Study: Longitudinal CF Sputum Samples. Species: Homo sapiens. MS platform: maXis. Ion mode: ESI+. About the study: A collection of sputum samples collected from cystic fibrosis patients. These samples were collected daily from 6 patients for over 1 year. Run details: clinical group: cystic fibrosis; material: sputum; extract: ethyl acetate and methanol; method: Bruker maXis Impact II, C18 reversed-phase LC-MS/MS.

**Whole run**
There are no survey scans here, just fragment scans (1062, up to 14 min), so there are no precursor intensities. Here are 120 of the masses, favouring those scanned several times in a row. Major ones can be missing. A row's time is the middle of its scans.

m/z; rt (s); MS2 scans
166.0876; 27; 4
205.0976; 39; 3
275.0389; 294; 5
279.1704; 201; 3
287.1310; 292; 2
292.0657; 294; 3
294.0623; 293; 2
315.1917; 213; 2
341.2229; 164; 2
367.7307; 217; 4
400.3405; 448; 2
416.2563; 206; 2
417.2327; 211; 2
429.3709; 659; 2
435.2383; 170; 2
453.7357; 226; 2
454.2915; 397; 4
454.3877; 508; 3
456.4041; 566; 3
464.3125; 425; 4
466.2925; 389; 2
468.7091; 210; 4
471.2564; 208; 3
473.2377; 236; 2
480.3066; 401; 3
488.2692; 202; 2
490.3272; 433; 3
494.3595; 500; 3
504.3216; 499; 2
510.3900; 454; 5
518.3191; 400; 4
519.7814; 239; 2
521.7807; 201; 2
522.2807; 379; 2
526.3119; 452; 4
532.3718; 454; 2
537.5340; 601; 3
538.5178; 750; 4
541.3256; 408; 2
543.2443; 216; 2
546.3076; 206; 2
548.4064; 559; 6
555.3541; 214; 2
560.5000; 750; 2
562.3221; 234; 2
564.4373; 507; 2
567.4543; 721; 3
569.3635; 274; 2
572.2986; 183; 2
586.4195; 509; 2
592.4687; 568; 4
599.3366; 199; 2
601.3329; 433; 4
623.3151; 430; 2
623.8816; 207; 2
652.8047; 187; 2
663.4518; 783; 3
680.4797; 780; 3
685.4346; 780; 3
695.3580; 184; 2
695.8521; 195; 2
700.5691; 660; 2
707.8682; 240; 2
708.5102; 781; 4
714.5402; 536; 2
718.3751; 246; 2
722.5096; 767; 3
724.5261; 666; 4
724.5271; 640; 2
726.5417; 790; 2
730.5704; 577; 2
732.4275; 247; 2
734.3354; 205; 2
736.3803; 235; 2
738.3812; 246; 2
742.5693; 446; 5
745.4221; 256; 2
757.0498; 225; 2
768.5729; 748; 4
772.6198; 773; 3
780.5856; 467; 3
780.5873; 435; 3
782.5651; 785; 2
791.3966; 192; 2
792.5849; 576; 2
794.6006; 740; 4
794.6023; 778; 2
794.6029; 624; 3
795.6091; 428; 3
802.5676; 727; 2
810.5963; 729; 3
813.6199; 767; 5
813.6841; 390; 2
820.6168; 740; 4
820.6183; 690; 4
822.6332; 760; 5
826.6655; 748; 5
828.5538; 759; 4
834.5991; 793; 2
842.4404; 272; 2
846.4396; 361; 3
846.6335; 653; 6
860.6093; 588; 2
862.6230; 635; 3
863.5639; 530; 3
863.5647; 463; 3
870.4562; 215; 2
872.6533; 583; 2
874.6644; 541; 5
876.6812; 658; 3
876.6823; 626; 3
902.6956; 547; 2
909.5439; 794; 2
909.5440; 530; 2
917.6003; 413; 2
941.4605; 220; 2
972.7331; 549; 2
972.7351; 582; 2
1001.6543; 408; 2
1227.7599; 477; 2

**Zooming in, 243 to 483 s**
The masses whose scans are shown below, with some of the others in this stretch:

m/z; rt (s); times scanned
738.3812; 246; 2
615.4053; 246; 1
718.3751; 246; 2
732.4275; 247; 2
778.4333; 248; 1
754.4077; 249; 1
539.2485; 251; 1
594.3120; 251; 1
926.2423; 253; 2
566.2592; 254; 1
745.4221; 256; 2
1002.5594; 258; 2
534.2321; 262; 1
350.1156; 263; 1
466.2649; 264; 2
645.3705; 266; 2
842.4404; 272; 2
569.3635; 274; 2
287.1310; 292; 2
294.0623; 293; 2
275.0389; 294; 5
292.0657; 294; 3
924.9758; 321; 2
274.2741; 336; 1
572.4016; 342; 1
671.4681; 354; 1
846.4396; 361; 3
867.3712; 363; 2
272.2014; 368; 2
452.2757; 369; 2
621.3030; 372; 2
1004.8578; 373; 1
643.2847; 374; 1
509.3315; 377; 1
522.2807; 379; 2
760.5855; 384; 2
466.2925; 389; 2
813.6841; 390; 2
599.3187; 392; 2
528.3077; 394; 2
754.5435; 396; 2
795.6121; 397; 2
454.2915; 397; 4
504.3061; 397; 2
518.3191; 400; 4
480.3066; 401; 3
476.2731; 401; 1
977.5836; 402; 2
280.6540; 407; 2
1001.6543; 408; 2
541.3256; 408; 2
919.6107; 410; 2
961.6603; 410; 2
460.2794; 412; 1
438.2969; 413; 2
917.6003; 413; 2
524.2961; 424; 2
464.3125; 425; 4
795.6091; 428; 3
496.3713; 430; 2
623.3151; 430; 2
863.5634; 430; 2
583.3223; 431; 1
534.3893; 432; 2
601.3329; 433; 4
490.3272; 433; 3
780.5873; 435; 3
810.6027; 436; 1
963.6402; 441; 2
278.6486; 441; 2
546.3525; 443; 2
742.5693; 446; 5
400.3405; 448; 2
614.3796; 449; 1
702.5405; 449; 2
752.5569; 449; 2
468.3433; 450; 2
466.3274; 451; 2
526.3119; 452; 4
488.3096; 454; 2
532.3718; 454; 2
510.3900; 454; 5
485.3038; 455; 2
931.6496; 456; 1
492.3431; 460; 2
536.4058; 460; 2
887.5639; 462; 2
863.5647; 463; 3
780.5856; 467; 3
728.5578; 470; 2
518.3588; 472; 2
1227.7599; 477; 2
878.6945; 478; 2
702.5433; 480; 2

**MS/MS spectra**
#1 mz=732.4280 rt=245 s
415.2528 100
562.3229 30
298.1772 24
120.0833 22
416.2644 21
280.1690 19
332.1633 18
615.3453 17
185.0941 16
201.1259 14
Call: C36H58N7O9+; most likely C36H57N7O9 as [M+H]+. No structure assigned. A better scan would help confirm this.
Peak assignments:
- 615.3453 = C35H45N5O5+•
- 280.1690 = C19H22NO+
- 201.1259 = C12H15N3+•
- 185.0941 = C11H11N3+•

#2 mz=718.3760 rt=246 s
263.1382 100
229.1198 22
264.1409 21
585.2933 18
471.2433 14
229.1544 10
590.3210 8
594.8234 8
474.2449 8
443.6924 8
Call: C34H52N7O10+; most likely C34H51N7O10 as [M+H]+. No structure assigned. A better scan would help confirm this.
Peak assignments:
- 585.2933 = C30H41N4O8+
- 263.1382 = C14H19N2O3+
- 229.1544 = C11H21N2O3+

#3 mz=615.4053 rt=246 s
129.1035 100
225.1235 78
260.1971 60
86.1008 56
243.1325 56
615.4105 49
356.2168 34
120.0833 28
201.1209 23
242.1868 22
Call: Tentative composition C29H55N6O8+.
Peak assignments:
- 615.4105 = precursor
- 356.2168 = C17H30N3O5+
- 260.1971 = C12H26N3O3+
- 242.1868 = C12H24N3O2+
- 225.1235 = C11H17N2O3+
Chance of each structure for C29H54N6O8 [M+H]+:
- CCC(C)C(N)C(=O)NC(CCC(=O)O)C(=O)NC(C(=O)NC(CCCCN)C(=O)NC(C(=O)O)C(C)CC)C(C)CC (in silico): 0.05
- CC(C)CC(N)C(=O)NC(CCC(=O)O)C(=O)NC(CC(C)C)C(=O)NC(CC(C)C)C(=O)NC(CCCCN)C(=O)O: 0.04
- CCC(C)C(N)C(=O)NC(CCC(=O)O)C(=O)NC(C(=O)NC(C(=O)NC(CCCCN)C(=O)O)C(C)CC)C(C)CC (in silico): 0.03
- not listed: 0.88

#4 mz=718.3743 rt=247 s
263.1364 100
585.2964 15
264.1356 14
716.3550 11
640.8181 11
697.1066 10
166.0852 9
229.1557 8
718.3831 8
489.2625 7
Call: C34H52N7O10+; most likely C34H51N7O10 as [M+H]+. No structure assigned. A better scan would help confirm this.
Peak assignments:
- 718.3831 = precursor
- 229.1557 = C11H21N2O3+

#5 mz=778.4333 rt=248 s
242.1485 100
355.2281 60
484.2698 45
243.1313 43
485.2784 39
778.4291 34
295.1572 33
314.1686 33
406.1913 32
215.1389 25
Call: C37H60N7O11+; most likely C37H59N7O11 as [M+H]+. No structure assigned. A better scan would help confirm this.
Peak assignments:
- 778.4291 = precursor
- 485.2784 = C26H37N4O5+
- 243.1313 = C6H19N4O6+
- 215.1389 = C10H19N2O3+

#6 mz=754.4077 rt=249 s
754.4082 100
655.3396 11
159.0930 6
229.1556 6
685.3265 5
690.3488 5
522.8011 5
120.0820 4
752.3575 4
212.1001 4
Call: Comes out with scan 1, and the two masses fit one molecule, C36H57N7O9, as [M+H]+ there and [M+Na]+ here. That would make the ion C36H57N7NaO9+.
Peak assignments:
- 754.4082 = precursor
- 655.3396 = C31H48N6NaO8+ (C5H9NO lost)

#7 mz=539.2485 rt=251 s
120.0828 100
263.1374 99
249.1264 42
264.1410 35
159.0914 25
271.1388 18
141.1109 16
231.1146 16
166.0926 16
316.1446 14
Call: Tentative composition C28H35N4O7+.

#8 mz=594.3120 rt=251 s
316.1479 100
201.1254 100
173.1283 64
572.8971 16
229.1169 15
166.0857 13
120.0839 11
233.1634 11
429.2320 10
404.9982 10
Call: Tentative composition C28H44N5O9+.
Peak assignments:
- 429.2320 = C19H33N4O7+
- 201.1254 = C12H15N3+•
- 173.1283 = C8H17N2O2+
- 166.0857 = C9H12NO2+
Chance of each structure for C28H43N5O9 [M+H]+:
- CC(C)CC(NC(=O)C(NC(=O)C(N)CCC(=O)O)C(C)C)C(=O)NC(Cc1ccccc1)C(=O)NC(CO)C(=O)O: 0.07
- CCC(C)C(NC(=O)C(Cc1ccccc1)NC(=O)C(CC(=O)O)NC(=O)C(CCCCN)NC(=O)C(C)O)C(=O)O (in silico): 0.05
- not listed: 0.88

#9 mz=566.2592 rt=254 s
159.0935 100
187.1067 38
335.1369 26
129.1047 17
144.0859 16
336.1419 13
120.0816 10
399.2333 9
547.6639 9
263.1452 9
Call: Tentative composition C29H36N5O7+. Much of the strong signal is not assigned to this ion.

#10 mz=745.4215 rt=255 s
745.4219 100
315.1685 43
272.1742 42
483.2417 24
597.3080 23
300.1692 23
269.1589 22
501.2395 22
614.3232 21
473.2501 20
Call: C36H57N8O9+; most likely C36H56N8O9 as [M+H]+. No structure assigned. A better scan would help confirm this.
Peak assignments:
- 745.4219 = precursor
- 501.2395 = C19H33N8O8+
- 483.2417 = C20H33N7O7+•
- 269.1589 = C11H25O7+

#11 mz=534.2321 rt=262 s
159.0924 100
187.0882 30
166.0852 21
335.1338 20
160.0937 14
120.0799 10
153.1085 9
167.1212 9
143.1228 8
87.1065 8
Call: C28H32N5O6+; most likely C28H31N5O6 as [M+H]+. No structure assigned. A better scan would help confirm this.
Peak assignments:
- 335.1338 = C15H19N4O5+
- 159.0924 = C10H11N2+
- 120.0799 = C8H10N+
Chance of each structure for C28H31N5O6 [M+H]+:
- CC(NC(=O)C1CCC(=O)N1)C(=O)NC(Cc1c[nH]c2ccccc12)C(=O)NC(Cc1ccccc1)C(=O)O (in silico): 0.12
- not listed: 0.88

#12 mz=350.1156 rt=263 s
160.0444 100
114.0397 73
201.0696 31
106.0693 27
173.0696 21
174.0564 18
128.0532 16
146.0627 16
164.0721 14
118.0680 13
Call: Tentative composition C16H20N3O4S+. A better scan would help confirm this. Much of the strong signal is not assigned to this ion.

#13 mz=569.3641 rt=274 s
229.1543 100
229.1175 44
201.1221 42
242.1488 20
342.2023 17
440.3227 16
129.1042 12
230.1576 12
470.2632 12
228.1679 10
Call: Tentative composition C27H49N6O7+. A better scan would help confirm this.
Peak assignments:
- 440.3227 = C22H42N5O4+
- 342.2023 = C16H28N3O5+
- 229.1543 = C11H21N2O3+
- 229.1175 = C10H17N2O4+

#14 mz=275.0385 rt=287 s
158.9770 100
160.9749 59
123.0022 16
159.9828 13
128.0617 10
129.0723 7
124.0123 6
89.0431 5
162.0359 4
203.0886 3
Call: Tentative composition C16H13Cl2+. A better scan would help confirm this.
Peak assignments:
- 158.9770 = C7H5Cl2+

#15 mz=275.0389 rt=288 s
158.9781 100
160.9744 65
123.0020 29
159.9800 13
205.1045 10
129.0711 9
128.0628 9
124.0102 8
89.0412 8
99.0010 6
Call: Tentative composition C16H13Cl2+. A better scan would help confirm this. Much of the strong signal is not assigned to this ion.

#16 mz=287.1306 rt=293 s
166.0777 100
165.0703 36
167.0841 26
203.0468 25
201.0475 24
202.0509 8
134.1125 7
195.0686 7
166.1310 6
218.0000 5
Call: Likely 1-[(4-Chlorophenyl)phenylmethyl]piperazine, Clc1ccc(C(c2ccccc2)N2CCNCC2)cc1 (C17H19ClN2, [M+H]+).
Peak assignments:
- 201.0475 = C13H10Cl+ (*C(c1ccccc1)c1ccc(Cl)cc1)
- 195.0686 = C10H12ClN2+ (C7H8 lost)
- 166.0777 = C13H10+•
- 165.0703 = C13H9+
Chance of each structure for C17H19ClN2 [M+H]+:
- 1-[(4-Chlorophenyl)phenylmethyl]piperazine, Clc1ccc(C(c2ccccc2)N2CCNCC2)cc1: 0.85
- not listed: 0.15

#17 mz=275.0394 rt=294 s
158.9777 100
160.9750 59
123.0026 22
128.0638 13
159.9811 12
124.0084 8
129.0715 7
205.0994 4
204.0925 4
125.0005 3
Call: Tentative composition C16H13Cl2+. A better scan would help confirm this. Much of the strong signal is not assigned to this ion.

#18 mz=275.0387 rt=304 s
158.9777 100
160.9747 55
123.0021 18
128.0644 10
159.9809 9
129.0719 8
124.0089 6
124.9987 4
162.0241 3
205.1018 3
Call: Tentative composition C16H13Cl2+. A better scan would help confirm this.

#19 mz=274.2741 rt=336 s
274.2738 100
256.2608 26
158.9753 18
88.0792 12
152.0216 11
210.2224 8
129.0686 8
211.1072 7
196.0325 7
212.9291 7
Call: The ion is C16H36NO2+.

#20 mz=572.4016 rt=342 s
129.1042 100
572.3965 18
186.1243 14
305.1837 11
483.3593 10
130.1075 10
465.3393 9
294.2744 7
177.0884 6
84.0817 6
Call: The ion is C28H54N5O7+. A better scan would help confirm this. Much of the strong signal is not assigned to this ion.

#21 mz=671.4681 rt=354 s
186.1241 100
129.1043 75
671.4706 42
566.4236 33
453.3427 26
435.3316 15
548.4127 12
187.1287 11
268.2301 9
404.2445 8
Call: C33H63N6O8+; most likely C33H62N6O8 as [M+H]+. No structure assigned.
Peak assignments:
- 671.4706 = precursor
- 548.4127 = C29H58NO8+
- 186.1241 = C8H16N3O2+

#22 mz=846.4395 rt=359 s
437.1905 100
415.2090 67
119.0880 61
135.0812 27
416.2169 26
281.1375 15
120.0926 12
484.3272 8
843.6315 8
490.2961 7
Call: Tentative composition C48H64NO12+. This ion alone may not settle the call.
Peak assignments:
- 490.2961 = C31H40NO4+
- 484.3272 = C26H46NO7+
- 437.1905 = C33H25O+
- 416.2169 = C24H32O6+•
- 415.2090 = C24H31O6+
- 281.1375 = C15H21O5+
- 135.0812 = C9H11O+

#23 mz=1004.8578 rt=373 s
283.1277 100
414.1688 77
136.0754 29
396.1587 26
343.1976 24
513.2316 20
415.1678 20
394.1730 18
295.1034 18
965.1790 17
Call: Tentative composition C65H114NO6+.

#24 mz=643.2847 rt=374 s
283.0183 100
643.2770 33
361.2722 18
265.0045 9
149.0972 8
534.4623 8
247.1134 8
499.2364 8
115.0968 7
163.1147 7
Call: Likely the lipid LPI 20:4 (C29H49O12P, [M+Na]+).
Peak assignments:
- 283.0183 = C6H13NaO9P+
- 247.1134 = C18H15O+

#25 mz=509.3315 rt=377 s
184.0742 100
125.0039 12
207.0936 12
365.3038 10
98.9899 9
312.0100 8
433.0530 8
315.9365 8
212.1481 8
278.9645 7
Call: Tentative composition C24H50N2O7P+. A better scan would help confirm this.
Peak assignments:
- 365.3038 = C23H41O3+
Chance of each structure for C24H49N2O7P [M+H]+:
- CCCCCCCCCCCCCCCC(=O)NC(COP(=O)([O-])OCC[N+](C)(C)C)C(=O)O: 0.24
- not listed: 0.76

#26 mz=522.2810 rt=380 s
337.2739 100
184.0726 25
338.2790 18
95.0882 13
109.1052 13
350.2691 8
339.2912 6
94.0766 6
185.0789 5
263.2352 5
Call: Likely the lipid LPS 18:2 (C24H44NO9P, [M+H]+). A better scan would help confirm this.
Peak assignments:
- 350.2691 = C21H36NO3+
- 339.2912 = C21H39O3+
- 337.2739 = C21H37O3+
- 263.2352 = C18H31O+

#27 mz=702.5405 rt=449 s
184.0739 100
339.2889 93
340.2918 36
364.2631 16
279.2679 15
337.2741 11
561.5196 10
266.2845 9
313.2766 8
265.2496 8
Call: The ion is C39H77NO7P+. Class: Glycerophospholipids.
Peak assignments:
- 339.2889 = C21H39O3+
- 337.2741 = C21H37O3+
- 279.2679 = C19H35O+
- 266.2845 = C18H36N+

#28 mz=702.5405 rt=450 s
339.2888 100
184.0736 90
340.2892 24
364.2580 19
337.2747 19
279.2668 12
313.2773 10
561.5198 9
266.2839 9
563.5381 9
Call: The ion is C39H77NO7P+.
Peak assignments:
- 563.5381 = C37H71O3+
- 339.2888 = C21H39O3+
- 337.2747 = C21H37O3+
- 279.2668 = C19H35O+
- 266.2839 = C18H36N+

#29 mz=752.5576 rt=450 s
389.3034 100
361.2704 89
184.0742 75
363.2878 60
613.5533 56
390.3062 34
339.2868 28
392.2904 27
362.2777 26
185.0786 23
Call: The ion is C43H79NO7P+.
Peak assignments:
- 613.5533 = C41H73O3+
- 392.2904 = C20H43NO4P+
- 389.3034 = C25H41O3+
- 363.2878 = C23H39O3+

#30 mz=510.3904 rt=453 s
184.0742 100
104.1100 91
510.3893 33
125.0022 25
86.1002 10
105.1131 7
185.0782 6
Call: LPC O-18:0, C26H56NO6P, [M+H]+ (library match).

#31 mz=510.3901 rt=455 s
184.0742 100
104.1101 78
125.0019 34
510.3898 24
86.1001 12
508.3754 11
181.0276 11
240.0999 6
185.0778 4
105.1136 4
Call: Lipid LPC O-18:0 (C26H56NO6P, [M+H]+), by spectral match.
Peak assignments:
- 510.3898 = precursor
- 240.0999 = C8H19NO5P+

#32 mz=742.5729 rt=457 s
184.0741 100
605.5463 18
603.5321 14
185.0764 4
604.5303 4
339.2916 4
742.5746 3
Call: [M+H]+ of PC O-34:3, C42H80NO7P (rule-based lipid annotation). Only the total of carbons and double bonds is known.
Peak assignments:
- 742.5746 = precursor
- 603.5321 = C39H71O4+

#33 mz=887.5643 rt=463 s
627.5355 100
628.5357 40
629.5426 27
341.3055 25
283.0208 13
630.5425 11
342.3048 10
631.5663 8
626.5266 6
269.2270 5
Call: C47H84O13P+; most likely C47H83O13P as [M+H]+. No structure assigned.
Peak assignments:
- 631.5663 = C41H75O4+
- 627.5355 = C41H71O4+
- 341.3055 = C21H41O3+
- 283.0208 = C8H12O9P+
- 269.2270 = C20H29+

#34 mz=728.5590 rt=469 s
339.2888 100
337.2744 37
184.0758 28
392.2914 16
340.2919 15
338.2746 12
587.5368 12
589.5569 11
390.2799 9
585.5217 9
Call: The ion is C41H79NO7P+. Class: Glycerophospholipids.
Peak assignments:
- 589.5569 = C39H73O3+
- 587.5368 = C39H71O3+
- 585.5217 = C39H69O3+
- 392.2914 = C20H43NO4P+
- 390.2799 = C27H36NO+
- 339.2888 = C21H39O3+
- 337.2744 = C21H37O3+

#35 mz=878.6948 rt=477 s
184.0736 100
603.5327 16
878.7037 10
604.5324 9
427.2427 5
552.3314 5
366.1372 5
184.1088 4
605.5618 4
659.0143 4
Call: Level 3: PC O-44:5 | C52H96NO7P | [M+H]+.
Peak assignments:
- 878.7037 = precursor
- 604.5324 = C38H70NO4+
- 603.5327 = C39H71O4+
- 184.1088 = C6H19NO3P+

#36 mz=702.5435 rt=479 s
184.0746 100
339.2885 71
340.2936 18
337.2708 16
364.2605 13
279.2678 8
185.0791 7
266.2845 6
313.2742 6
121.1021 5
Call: The ion is C39H77NO7P+.
Peak assignments:
- 364.2605 = C18H39NO4P+
- 339.2885 = C21H39O3+
- 313.2742 = C19H37O3+
- 279.2678 = C19H35O+
- 266.2845 = C18H36N+
- 121.1021 = C9H13+

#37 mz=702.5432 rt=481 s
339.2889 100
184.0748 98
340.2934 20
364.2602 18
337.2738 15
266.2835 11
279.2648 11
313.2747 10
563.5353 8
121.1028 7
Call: The ion is C39H77NO7P+.
Peak assignments:
- 364.2602 = C18H39NO4P+
- 339.2889 = C21H39O3+
- 337.2738 = C21H37O3+
- 313.2747 = C19H37O3+
- 266.2835 = C18H36N+

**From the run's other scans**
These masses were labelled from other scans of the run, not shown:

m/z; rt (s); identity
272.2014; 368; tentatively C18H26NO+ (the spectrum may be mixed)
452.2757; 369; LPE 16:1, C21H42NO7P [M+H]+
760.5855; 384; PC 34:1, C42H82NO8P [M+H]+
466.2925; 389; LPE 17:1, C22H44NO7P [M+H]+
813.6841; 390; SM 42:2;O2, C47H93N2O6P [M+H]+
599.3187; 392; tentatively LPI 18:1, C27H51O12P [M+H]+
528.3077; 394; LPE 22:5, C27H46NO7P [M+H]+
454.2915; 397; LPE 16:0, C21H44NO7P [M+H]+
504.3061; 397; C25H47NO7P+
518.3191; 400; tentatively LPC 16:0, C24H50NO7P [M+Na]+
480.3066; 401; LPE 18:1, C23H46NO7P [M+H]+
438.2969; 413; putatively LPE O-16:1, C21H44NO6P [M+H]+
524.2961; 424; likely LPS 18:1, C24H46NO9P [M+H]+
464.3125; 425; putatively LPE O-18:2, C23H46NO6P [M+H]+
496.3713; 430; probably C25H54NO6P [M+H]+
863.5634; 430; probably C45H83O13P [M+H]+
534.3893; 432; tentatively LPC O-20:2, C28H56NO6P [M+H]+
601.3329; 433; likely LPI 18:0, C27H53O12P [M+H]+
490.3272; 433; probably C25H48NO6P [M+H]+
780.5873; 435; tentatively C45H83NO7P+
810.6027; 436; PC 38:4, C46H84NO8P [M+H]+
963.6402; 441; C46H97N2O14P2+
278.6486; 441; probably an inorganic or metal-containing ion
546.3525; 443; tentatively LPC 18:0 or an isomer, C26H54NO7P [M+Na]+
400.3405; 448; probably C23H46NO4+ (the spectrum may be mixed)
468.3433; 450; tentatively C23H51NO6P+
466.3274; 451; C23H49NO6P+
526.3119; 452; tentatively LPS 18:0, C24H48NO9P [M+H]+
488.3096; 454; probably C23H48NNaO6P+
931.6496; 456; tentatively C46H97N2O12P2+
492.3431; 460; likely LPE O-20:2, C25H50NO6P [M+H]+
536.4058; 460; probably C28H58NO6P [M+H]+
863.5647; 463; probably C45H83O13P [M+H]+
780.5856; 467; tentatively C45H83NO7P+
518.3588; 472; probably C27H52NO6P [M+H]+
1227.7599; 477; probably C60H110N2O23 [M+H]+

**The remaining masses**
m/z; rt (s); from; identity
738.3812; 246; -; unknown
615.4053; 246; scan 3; tentatively C29H55N6O8+
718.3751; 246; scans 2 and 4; probably C34H51N7O10 [M+H]+
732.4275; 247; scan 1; probably C36H57N7O9 [M+H]+
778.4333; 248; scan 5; probably C37H59N7O11 [M+H]+
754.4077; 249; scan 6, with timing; probably [M+Na]+ of the molecule that gives 732.4275 (C36H57N7O9)
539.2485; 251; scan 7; tentatively C28H35N4O7+
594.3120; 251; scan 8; tentatively C28H44N5O9+
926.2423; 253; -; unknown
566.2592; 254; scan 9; tentatively C29H36N5O7+ (the spectrum may be mixed)
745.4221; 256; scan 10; probably C36H56N8O9 [M+H]+
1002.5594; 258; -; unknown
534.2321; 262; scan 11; probably C28H31N5O6 [M+H]+
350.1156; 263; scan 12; tentatively C16H20N3O4S+ (the spectrum may be mixed)
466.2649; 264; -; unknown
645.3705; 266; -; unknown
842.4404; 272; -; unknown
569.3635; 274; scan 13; tentatively C27H49N6O7+
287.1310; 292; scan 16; likely 1-[(4-Chlorophenyl)phenylmethyl]piperazine, C17H19ClN2 [M+H]+
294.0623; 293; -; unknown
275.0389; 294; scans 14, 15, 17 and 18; tentatively C16H13Cl2+
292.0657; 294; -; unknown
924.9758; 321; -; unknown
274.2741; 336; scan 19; probably C16H36NO2+
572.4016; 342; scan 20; probably C28H54N5O7+ (the spectrum may be mixed)
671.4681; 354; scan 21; probably C33H62N6O8 [M+H]+
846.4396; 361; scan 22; tentatively C48H64NO12+
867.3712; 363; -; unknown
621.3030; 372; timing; probably [M+H]+ of the molecule that gives 643.2847 (likely LPI 20:4)
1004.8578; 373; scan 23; tentatively C65H114NO6+
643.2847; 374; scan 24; likely LPI 20:4, C29H49O12P [M+Na]+
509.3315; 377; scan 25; tentatively C24H50N2O7P+
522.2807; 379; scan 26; likely LPS 18:2, C24H44NO9P [M+H]+
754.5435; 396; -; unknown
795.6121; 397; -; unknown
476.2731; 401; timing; probably [M+Na]+ of the molecule that gives 454.2915 (LPE 16:0)
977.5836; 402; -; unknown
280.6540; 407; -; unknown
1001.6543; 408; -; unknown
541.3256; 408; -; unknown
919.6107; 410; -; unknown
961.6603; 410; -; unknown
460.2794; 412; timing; probably [M+Na]+ of the molecule that gives 438.2969 (putatively LPE O-16:1)
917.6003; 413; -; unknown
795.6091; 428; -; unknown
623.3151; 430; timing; probably [M+Na]+ of the molecule that gives 601.3329 (likely LPI 18:0)
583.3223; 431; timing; probably [M+H-H2O]+ of the molecule that gives 601.3329 (likely LPI 18:0)
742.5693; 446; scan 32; PC O-34:3, C42H80NO7P [M+H]+
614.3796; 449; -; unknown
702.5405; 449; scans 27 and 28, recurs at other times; C39H77NO7P+ (perhaps background, or a peak's tail)
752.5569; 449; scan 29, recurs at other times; C43H79NO7P+ (perhaps background, or a peak's tail)
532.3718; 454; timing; probably [M+Na]+ of the molecule that gives 510.3900 (putatively LPC O-18:0)
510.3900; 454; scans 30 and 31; putatively LPC O-18:0, C26H56NO6P [M+H]+
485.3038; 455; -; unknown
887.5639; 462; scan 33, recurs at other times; probably C47H83O13P [M+H]+ (perhaps background, or a peak's tail)
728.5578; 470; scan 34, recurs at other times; C41H79NO7P+ (perhaps background, or a peak's tail)
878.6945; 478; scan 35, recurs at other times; PC O-44:5, C52H96NO7P [M+H]+ (perhaps background, or a peak's tail)
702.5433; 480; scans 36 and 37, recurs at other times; C39H77NO7P+ (perhaps background, or a peak's tail)

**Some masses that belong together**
- At 247 s, 2 masses probably come from one molecule, C36H57N7O9: 732.4275 [M+H]+ and 754.4077 [M+Na]+.
- At 374 s, 2 masses probably come from one molecule, likely LPI 20:4 (C29H49O12P): 643.2847 [M+Na]+ and 621.3030 [M+H]+.
- At 397 s, 2 masses probably come from one molecule, LPE 16:0 (C21H44NO7P): 454.2915 [M+H]+ and 476.2731 [M+Na]+.
- At 413 s, 2 masses probably come from one molecule, putatively LPE O-16:1 (C21H44NO6P): 438.2969 [M+H]+ and 460.2794 [M+Na]+.
- At 433 s, 3 masses probably come from one molecule, likely LPI 18:0 (C27H53O12P): 601.3329 [M+H]+, 623.3151 [M+Na]+ and 583.3223 [M+H-H2O]+.
- At 454 s, 2 masses probably come from one molecule, putatively LPC O-18:0 (C26H56NO6P): 510.3900 [M+H]+ and 532.3718 [M+Na]+.